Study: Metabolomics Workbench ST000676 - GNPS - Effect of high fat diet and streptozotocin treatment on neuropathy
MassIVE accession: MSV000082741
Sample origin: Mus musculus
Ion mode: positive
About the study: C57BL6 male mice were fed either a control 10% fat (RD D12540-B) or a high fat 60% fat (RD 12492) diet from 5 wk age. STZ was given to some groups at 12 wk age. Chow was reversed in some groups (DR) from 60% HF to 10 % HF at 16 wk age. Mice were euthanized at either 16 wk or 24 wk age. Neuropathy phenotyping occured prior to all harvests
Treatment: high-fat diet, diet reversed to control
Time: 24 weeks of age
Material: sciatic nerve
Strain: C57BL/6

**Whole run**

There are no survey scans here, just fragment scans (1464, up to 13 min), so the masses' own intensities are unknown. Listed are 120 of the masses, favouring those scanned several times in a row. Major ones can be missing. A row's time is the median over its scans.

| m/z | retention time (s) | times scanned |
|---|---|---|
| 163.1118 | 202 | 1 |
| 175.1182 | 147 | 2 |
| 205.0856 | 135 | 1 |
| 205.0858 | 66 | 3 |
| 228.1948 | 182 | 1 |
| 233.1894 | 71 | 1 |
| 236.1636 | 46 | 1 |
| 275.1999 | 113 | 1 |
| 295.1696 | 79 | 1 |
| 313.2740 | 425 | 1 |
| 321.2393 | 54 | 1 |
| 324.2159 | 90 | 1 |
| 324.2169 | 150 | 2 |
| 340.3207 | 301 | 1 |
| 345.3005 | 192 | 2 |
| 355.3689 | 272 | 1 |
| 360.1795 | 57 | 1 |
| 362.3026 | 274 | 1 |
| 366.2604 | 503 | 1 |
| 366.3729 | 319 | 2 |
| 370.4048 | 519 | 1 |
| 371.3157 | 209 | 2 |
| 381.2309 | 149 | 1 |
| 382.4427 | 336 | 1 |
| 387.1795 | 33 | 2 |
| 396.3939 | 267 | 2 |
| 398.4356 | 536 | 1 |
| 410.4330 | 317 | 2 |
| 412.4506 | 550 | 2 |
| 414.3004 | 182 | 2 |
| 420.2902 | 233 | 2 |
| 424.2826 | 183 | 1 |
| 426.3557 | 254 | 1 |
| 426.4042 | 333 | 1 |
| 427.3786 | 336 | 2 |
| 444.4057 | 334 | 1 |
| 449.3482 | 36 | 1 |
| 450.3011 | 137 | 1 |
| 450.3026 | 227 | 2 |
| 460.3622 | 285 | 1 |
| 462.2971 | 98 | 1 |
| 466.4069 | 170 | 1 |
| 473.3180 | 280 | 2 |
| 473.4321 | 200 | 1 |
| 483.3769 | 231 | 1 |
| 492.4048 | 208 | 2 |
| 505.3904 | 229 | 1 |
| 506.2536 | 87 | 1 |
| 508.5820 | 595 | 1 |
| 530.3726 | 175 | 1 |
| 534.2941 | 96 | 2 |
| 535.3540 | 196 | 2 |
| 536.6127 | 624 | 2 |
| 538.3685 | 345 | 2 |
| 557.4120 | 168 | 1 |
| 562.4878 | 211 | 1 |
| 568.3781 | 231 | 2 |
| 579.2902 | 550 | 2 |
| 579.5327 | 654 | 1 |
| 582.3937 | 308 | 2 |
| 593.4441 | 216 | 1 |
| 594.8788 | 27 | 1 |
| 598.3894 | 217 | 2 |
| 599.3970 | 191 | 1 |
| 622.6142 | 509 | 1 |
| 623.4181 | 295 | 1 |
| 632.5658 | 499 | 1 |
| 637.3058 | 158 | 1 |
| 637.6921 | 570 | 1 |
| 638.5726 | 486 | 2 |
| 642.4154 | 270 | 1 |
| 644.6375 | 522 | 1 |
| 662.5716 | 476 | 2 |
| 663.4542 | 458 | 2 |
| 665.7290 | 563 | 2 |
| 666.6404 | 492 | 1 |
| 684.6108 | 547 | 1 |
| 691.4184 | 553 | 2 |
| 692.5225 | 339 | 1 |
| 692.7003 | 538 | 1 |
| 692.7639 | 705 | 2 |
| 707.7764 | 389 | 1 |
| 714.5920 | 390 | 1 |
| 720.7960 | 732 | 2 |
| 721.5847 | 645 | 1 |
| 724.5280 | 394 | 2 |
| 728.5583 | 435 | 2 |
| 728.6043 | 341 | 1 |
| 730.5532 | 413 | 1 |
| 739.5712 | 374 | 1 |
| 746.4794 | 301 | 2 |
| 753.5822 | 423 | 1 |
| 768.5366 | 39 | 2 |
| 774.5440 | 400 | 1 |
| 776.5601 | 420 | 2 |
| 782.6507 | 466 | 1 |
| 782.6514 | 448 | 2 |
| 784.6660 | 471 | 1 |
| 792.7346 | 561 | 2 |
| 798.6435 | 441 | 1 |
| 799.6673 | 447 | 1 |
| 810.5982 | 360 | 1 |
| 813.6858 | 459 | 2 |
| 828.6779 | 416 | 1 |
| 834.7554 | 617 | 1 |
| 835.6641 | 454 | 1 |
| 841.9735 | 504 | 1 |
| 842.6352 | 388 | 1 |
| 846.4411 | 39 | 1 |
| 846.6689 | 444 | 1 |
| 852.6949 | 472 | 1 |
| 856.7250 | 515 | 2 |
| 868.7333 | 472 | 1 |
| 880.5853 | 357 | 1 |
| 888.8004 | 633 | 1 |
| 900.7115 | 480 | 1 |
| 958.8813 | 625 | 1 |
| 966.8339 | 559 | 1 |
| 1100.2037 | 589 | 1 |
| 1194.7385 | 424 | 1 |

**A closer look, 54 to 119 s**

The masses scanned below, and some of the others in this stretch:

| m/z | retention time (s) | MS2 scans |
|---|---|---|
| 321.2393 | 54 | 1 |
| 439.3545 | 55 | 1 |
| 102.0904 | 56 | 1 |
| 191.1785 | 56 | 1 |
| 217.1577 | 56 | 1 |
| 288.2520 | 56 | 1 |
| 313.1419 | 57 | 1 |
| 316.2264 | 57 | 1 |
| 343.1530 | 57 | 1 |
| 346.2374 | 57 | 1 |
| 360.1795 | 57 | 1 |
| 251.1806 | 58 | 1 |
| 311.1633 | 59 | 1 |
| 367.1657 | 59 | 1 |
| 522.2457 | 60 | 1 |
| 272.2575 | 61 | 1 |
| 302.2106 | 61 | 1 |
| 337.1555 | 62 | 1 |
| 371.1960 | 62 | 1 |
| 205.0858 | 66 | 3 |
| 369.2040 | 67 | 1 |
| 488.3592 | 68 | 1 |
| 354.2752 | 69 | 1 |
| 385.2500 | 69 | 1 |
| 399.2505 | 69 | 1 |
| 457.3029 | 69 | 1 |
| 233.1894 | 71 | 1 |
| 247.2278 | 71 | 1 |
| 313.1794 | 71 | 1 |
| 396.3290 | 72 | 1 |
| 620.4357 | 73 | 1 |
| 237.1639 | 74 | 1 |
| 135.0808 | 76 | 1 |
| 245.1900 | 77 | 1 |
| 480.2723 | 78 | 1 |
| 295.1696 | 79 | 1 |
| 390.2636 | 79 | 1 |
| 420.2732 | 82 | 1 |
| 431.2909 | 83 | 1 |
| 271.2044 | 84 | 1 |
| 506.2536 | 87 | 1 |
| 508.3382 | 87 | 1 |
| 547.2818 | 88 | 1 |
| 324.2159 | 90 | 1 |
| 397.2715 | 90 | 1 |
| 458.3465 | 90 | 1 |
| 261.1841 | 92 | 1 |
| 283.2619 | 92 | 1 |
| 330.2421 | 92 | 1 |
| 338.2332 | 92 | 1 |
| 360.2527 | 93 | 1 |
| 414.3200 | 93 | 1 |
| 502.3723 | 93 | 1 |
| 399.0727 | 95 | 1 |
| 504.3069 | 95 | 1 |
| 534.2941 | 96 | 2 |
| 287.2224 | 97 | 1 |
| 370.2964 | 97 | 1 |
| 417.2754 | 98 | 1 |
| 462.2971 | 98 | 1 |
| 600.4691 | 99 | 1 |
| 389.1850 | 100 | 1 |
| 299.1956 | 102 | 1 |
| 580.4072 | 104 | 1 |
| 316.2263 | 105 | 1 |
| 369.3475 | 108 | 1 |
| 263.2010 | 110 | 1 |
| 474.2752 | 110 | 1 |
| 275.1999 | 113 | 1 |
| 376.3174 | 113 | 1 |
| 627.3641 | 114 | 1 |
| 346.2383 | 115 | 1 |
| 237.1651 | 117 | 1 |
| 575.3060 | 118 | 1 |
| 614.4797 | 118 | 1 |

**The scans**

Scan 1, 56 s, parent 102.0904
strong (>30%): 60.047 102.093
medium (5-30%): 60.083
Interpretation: Tentative composition C5H12NO+.

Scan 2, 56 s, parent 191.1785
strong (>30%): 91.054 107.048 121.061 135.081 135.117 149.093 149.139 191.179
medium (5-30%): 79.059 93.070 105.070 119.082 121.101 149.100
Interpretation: Composition C14H23+; not identified further. This scan alone may not settle the call.

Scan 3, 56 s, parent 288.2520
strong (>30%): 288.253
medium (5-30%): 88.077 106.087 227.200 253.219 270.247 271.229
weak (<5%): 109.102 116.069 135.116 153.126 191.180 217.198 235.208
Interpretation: Composition C16H34NO3+; not identified further. This scan alone may not settle the call.

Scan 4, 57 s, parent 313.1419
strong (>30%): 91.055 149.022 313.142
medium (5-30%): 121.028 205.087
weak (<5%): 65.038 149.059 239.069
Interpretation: Likely Benzyl butyl phthalate, CCCCOC(=O)c1ccccc1C(=O)OCc1ccccc1 or a close isomer (C19H20O4, [M+H]+). Likely class: Benzene and substituted derivatives.
Peak assignments: 91.055 C7H7+ | 121.028 C7H5O2+ | 149.022 C8H5O3+ | 205.087 C12H13O3+ | 313.142 precursor

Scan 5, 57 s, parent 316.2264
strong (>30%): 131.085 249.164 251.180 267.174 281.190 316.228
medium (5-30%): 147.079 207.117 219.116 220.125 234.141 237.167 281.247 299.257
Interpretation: Ion C20H30NO2+; neutral C20H29NO2, RDBE 7; structure open.
Peak assignments: 131.085 C10H11+ | 147.079 C10H11O+ | 220.125 C17H16+• | 234.141 C18H18+• | 249.164 C19H21+ | 251.180 C19H23+ | 267.174 C19H23O+ | 281.190 C20H25O+ loss of H2O + NH3 | 316.228 precursor

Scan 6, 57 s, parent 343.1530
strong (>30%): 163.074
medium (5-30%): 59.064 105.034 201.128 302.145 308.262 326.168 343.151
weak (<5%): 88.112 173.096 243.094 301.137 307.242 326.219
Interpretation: Tentatively Di(propylene glycol) dibenzoate, CC(COCC(C)OC(=O)c1ccccc1)OC(=O)c1ccccc1 or a related isomer (C20H22O5, [M+H]+). This scan alone may not settle the call.
Peak assignments: 105.034 C7H5O+ | 163.074 C10H11O2+ | 201.128 C14H17O+ | 343.151 precursor
Ranked candidates for C20H22O5 [M+H]+: Di(propylene glycol) dibenzoate, CC(COCC(C)OC(=O)c1ccccc1)OC(=O)c1ccccc1 (0.38) | 2-(2-benzoyloxypropoxy)propyl benzoate, CC(COC(=O)c1ccccc1)OCC(C)OC(=O)c1ccccc1 (0.05) | 3-(3-benzoyloxypropoxy)propyl benzoate, O=C(OCCCOCCCOC(=O)c1ccccc1)c1ccccc1 (0.04) | something else (0.53)

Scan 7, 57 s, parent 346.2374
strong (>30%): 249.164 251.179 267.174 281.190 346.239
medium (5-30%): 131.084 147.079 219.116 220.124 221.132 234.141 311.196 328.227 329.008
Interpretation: Tentative composition C21H32NO3+.
Peak assignments: 147.079 C10H11O+ | 234.141 C18H18+• | 249.164 C19H21+ | 251.179 C19H23+ | 267.174 C19H23O+ | 281.190 C20H25O+ | 328.227 C21H30NO2+ loss of H2O | 346.239 precursor

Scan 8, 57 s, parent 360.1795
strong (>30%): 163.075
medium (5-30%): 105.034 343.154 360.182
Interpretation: Comes out with scan 6, and the two masses fit one molecule, C20H22O5, as [M+H]+ there and [M+NH4]+ here. Tentatively Di(propylene glycol) dibenzoate, CC(COCC(C)OC(=O)c1ccccc1)OC(=O)c1ccccc1 or a related isomer (C20H22O5, [M+NH4]+).
Peak assignments: 105.034 C7H5O+ | 163.075 C10H11O2+ | 343.154 C20H23O5+ loss of NH3 | 360.182 precursor
Ranked candidates for C20H22O5 [M+NH4]+: Di(propylene glycol) dibenzoate, CC(COCC(C)OC(=O)c1ccccc1)OC(=O)c1ccccc1 (0.40) | 3-(3-benzoyloxypropoxy)propyl benzoate, O=C(OCCCOCCCOC(=O)c1ccccc1)c1ccccc1 (0.08) | 2-(2-benzoyloxypropoxy)propyl benzoate, CC(COC(=O)c1ccccc1)OCC(C)OC(=O)c1ccccc1 (0.04) | 2-(1-benzoyloxypropan-2-yloxy)propyl benzoate, CC(COC(=O)c1ccccc1)OC(C)COC(=O)c1ccccc1 (0.03) | something else (0.45)

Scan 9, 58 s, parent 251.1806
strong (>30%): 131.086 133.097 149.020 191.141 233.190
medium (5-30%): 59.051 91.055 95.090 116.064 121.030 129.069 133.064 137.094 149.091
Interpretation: Fragments with one fitting formula: 131.086 C10H11+, 91.055 C7H7+. Often a marker: 91.055 (benzyl or tropylium); isomers are possible. No confident formula. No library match.

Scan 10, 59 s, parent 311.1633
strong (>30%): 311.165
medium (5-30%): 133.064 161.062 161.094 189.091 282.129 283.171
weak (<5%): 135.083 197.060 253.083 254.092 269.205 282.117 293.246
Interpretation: Composition C20H23O3+; not identified further. This scan alone may not settle the call.

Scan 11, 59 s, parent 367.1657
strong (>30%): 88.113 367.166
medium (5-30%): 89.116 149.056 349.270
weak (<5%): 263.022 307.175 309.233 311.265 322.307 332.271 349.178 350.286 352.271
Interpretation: Tentative composition C21H23N2O4+.
Peak assignments: 88.113 C5H14N+ | 149.056 C4H9N2O4+ | 367.166 precursor

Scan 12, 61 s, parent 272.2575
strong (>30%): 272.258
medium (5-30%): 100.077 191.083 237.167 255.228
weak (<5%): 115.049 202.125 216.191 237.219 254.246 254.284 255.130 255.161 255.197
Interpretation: Composition C16H34NO2+; not identified further.

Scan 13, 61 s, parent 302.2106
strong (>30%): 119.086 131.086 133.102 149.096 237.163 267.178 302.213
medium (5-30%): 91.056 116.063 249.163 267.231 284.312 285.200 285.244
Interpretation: Tentative composition C19H28NO2+.
Peak assignments: 119.086 C9H11+ | 131.086 C10H11+ | 133.102 C10H13+ | 149.096 C10H13O+ | 237.163 C18H21+ | 249.163 C19H21+ loss of 2 H2O + NH3 | 302.213 precursor

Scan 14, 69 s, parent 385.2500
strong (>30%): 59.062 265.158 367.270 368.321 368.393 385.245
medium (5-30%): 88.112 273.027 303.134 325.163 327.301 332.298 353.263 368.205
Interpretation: Fragments with one fitting formula: 88.112 C5H14N+. No confident formula. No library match.

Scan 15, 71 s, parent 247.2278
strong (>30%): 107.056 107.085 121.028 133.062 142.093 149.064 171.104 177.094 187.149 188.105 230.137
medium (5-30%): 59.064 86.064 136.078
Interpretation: No confident formula. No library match.

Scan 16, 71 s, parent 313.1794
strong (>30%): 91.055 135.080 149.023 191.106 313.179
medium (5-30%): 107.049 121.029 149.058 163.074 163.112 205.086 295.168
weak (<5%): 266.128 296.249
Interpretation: Composition C20H25O3+; not identified further.
Peak assignments: 91.055 C7H7+ | 107.049 C7H7O+ | 121.029 C7H5O2+ | 135.080 C9H11O+ | 149.023 C8H5O3+ | 163.112 C11H15O+ | 191.106 C12H15O2+ | 205.086 C12H13O3+ | 295.168 C20H23O2+ loss of H2O | 313.179 precursor

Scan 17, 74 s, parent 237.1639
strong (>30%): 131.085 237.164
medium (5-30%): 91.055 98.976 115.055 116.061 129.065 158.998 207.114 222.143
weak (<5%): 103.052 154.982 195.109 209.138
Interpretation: Tentative formulas, best first: C18H21+, score 0.58. If C18H21+: assigned product ions: 131.085 C10H11+, 91.055 C7H7+. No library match.

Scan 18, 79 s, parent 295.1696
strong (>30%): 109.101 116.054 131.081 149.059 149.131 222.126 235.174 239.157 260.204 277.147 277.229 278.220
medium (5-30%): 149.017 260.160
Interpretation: Fragments with one fitting formula: 131.081 C5H11N2O2+, 109.101 C8H13+. No confident formula. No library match.

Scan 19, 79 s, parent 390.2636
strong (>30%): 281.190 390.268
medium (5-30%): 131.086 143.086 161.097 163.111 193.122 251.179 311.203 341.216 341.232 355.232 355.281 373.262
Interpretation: Fragments with one fitting formula: 143.086 C11H11+, 131.086 C10H11+. No confident formula. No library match.

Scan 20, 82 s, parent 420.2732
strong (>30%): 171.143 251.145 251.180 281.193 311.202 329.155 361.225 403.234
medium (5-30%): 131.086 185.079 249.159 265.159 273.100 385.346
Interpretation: Fragments with one fitting formula: 131.086 C10H11+. No confident formula. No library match.

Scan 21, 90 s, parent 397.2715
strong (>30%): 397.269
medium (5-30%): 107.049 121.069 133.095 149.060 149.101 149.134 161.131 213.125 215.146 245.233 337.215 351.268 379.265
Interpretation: No confident formula. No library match.

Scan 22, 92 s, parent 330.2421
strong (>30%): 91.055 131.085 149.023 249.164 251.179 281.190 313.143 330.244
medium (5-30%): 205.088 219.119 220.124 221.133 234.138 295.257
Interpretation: Tentative composition C21H32NO2+.
Peak assignments: 91.055 C7H7+ | 131.085 C10H11+ | 249.164 C19H21+ | 251.179 C19H23+ | 281.190 C20H25O+ | 330.244 precursor

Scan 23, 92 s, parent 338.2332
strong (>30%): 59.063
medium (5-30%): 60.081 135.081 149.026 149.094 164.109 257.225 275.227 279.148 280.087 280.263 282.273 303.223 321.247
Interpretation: Fragments with one fitting formula: 135.081 C9H11O+, 60.081 C3H10N+. No confident formula. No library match.

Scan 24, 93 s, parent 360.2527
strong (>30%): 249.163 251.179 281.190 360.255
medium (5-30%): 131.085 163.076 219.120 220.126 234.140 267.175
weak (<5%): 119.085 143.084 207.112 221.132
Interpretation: Tentative composition C22H34NO3+.
Peak assignments: 131.085 C10H11+ | 163.076 C10H11O2+ | 249.163 C19H21+ | 251.179 C19H23+ | 267.175 C19H23O+ | 281.190 C20H25O+ | 360.255 precursor

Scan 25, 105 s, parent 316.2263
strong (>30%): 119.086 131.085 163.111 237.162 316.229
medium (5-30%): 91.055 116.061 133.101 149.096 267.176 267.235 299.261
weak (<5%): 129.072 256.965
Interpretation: Tentative composition C20H30NO2+.
Peak assignments: 91.055 C7H7+ | 119.086 C9H11+ | 131.085 C10H11+ | 133.101 C10H13+ | 149.096 C10H13O+ | 163.111 C11H15O+ | 237.162 C18H21+ | 267.176 C19H23O+ | 316.229 precursor

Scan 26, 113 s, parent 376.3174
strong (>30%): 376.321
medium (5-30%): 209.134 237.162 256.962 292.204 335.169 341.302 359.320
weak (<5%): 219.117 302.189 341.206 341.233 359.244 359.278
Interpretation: Tentative composition C22H43NNaO2+. Another ion of the same compound would help confirm this.

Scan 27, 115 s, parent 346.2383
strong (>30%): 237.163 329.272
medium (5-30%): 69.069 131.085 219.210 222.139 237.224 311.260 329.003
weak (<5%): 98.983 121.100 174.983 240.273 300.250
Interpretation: Composition C21H32NO3+; not identified further.
Peak assignments: 69.069 C5H9+ | 131.085 C10H11+ | 219.210 C16H27+ | 237.163 C18H21+
Ranked candidates for C21H28O3 [M+NH4]+: COC1CCc2c(ccc3c2CCC2(C)C(OC(C)=O)CCC32)C1 (0.15) | CCC(=O)OC1CCC2c3ccc4c(c3CCC12C)CCC(O)C4 (0.10) | something else (0.75)

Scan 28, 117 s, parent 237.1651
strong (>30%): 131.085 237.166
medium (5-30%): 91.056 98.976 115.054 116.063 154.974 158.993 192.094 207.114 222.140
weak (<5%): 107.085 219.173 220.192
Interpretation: Fragments with one fitting formula: 131.085 C10H11+, 115.054 C9H7+, 107.085 C8H11+. No confident formula. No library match.

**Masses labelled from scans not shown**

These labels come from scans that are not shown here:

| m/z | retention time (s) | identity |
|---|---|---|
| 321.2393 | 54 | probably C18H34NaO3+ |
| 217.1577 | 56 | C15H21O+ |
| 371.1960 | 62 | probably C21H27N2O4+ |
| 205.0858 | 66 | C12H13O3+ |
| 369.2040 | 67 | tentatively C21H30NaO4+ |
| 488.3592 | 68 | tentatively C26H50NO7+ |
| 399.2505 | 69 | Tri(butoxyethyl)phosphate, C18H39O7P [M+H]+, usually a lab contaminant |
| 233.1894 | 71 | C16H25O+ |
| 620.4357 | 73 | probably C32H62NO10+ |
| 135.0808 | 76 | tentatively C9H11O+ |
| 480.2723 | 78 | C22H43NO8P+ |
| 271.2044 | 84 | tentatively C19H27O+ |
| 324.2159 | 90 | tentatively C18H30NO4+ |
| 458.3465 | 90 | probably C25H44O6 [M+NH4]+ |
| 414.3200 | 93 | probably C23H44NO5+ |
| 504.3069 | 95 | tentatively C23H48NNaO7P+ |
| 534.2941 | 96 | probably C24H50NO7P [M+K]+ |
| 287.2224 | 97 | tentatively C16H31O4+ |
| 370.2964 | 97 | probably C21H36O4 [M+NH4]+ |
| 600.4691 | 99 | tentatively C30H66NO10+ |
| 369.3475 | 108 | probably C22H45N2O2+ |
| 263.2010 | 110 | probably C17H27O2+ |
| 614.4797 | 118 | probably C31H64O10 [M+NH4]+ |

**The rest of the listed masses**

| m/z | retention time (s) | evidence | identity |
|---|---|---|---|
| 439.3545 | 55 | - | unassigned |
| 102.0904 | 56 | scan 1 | tentatively C5H12NO+ |
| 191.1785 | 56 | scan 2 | probably C14H23+ |
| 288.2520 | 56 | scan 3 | probably C16H34NO3+ |
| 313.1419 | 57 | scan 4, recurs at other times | likely Benzyl butyl phthalate or an isomer, C19H20O4 [M+H]+, usually a lab contaminant (perhaps background, or a peak's tail) |
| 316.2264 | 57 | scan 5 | C20H30NO2+ |
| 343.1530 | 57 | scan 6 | tentatively Di(propylene glycol) dibenzoate or an isomer, C20H22O5 [M+H]+, usually a lab contaminant |
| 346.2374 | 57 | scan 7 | tentatively C21H32NO3+ |
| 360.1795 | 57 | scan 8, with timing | probably [M+NH4]+ of the molecule that gives 343.1530 (tentatively Di(propylene glycol) dibenzoate or an isomer), usually a lab contaminant |
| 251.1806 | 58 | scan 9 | unassigned |
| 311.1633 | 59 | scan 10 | probably C20H23O3+ |
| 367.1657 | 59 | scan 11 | tentatively C21H23N2O4+ |
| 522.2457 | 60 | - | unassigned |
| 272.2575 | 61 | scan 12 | probably C16H34NO2+ |
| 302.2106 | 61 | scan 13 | tentatively C19H28NO2+ |
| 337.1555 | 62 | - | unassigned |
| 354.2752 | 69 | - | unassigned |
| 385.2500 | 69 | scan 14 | unassigned |
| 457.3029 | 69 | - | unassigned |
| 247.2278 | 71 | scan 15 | unassigned |
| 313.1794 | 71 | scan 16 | C20H25O3+ |
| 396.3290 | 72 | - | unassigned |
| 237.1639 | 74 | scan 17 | unassigned |
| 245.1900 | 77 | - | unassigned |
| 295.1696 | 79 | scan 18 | unassigned |
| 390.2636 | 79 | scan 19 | unassigned |
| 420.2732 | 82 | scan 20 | unassigned |
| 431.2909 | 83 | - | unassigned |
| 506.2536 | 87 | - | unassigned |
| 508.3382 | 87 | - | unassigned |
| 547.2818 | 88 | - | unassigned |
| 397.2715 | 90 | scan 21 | unassigned |
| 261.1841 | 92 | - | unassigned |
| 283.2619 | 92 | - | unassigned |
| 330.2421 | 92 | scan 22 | tentatively C21H32NO2+ |
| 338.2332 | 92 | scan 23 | unassigned |
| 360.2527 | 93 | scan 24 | tentatively C22H34NO3+ |
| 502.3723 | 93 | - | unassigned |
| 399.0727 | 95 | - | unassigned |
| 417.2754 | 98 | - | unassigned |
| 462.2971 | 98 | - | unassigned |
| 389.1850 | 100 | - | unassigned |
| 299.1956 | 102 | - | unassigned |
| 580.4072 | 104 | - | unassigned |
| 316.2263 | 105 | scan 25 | tentatively C20H30NO2+ |
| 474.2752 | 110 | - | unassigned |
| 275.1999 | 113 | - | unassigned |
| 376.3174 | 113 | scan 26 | tentatively C22H43NNaO2+ |
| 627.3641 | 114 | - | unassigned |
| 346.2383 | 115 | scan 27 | C21H32NO3+ |
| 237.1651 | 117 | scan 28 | unassigned |
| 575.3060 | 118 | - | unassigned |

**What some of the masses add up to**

- At 57 s, 2 masses probably come from one molecule, tentatively Di(propylene glycol) dibenzoate or an isomer (C20H22O5), usually a lab contaminant: 343.1530 [M+H]+ and 360.1795 [M+NH4]+.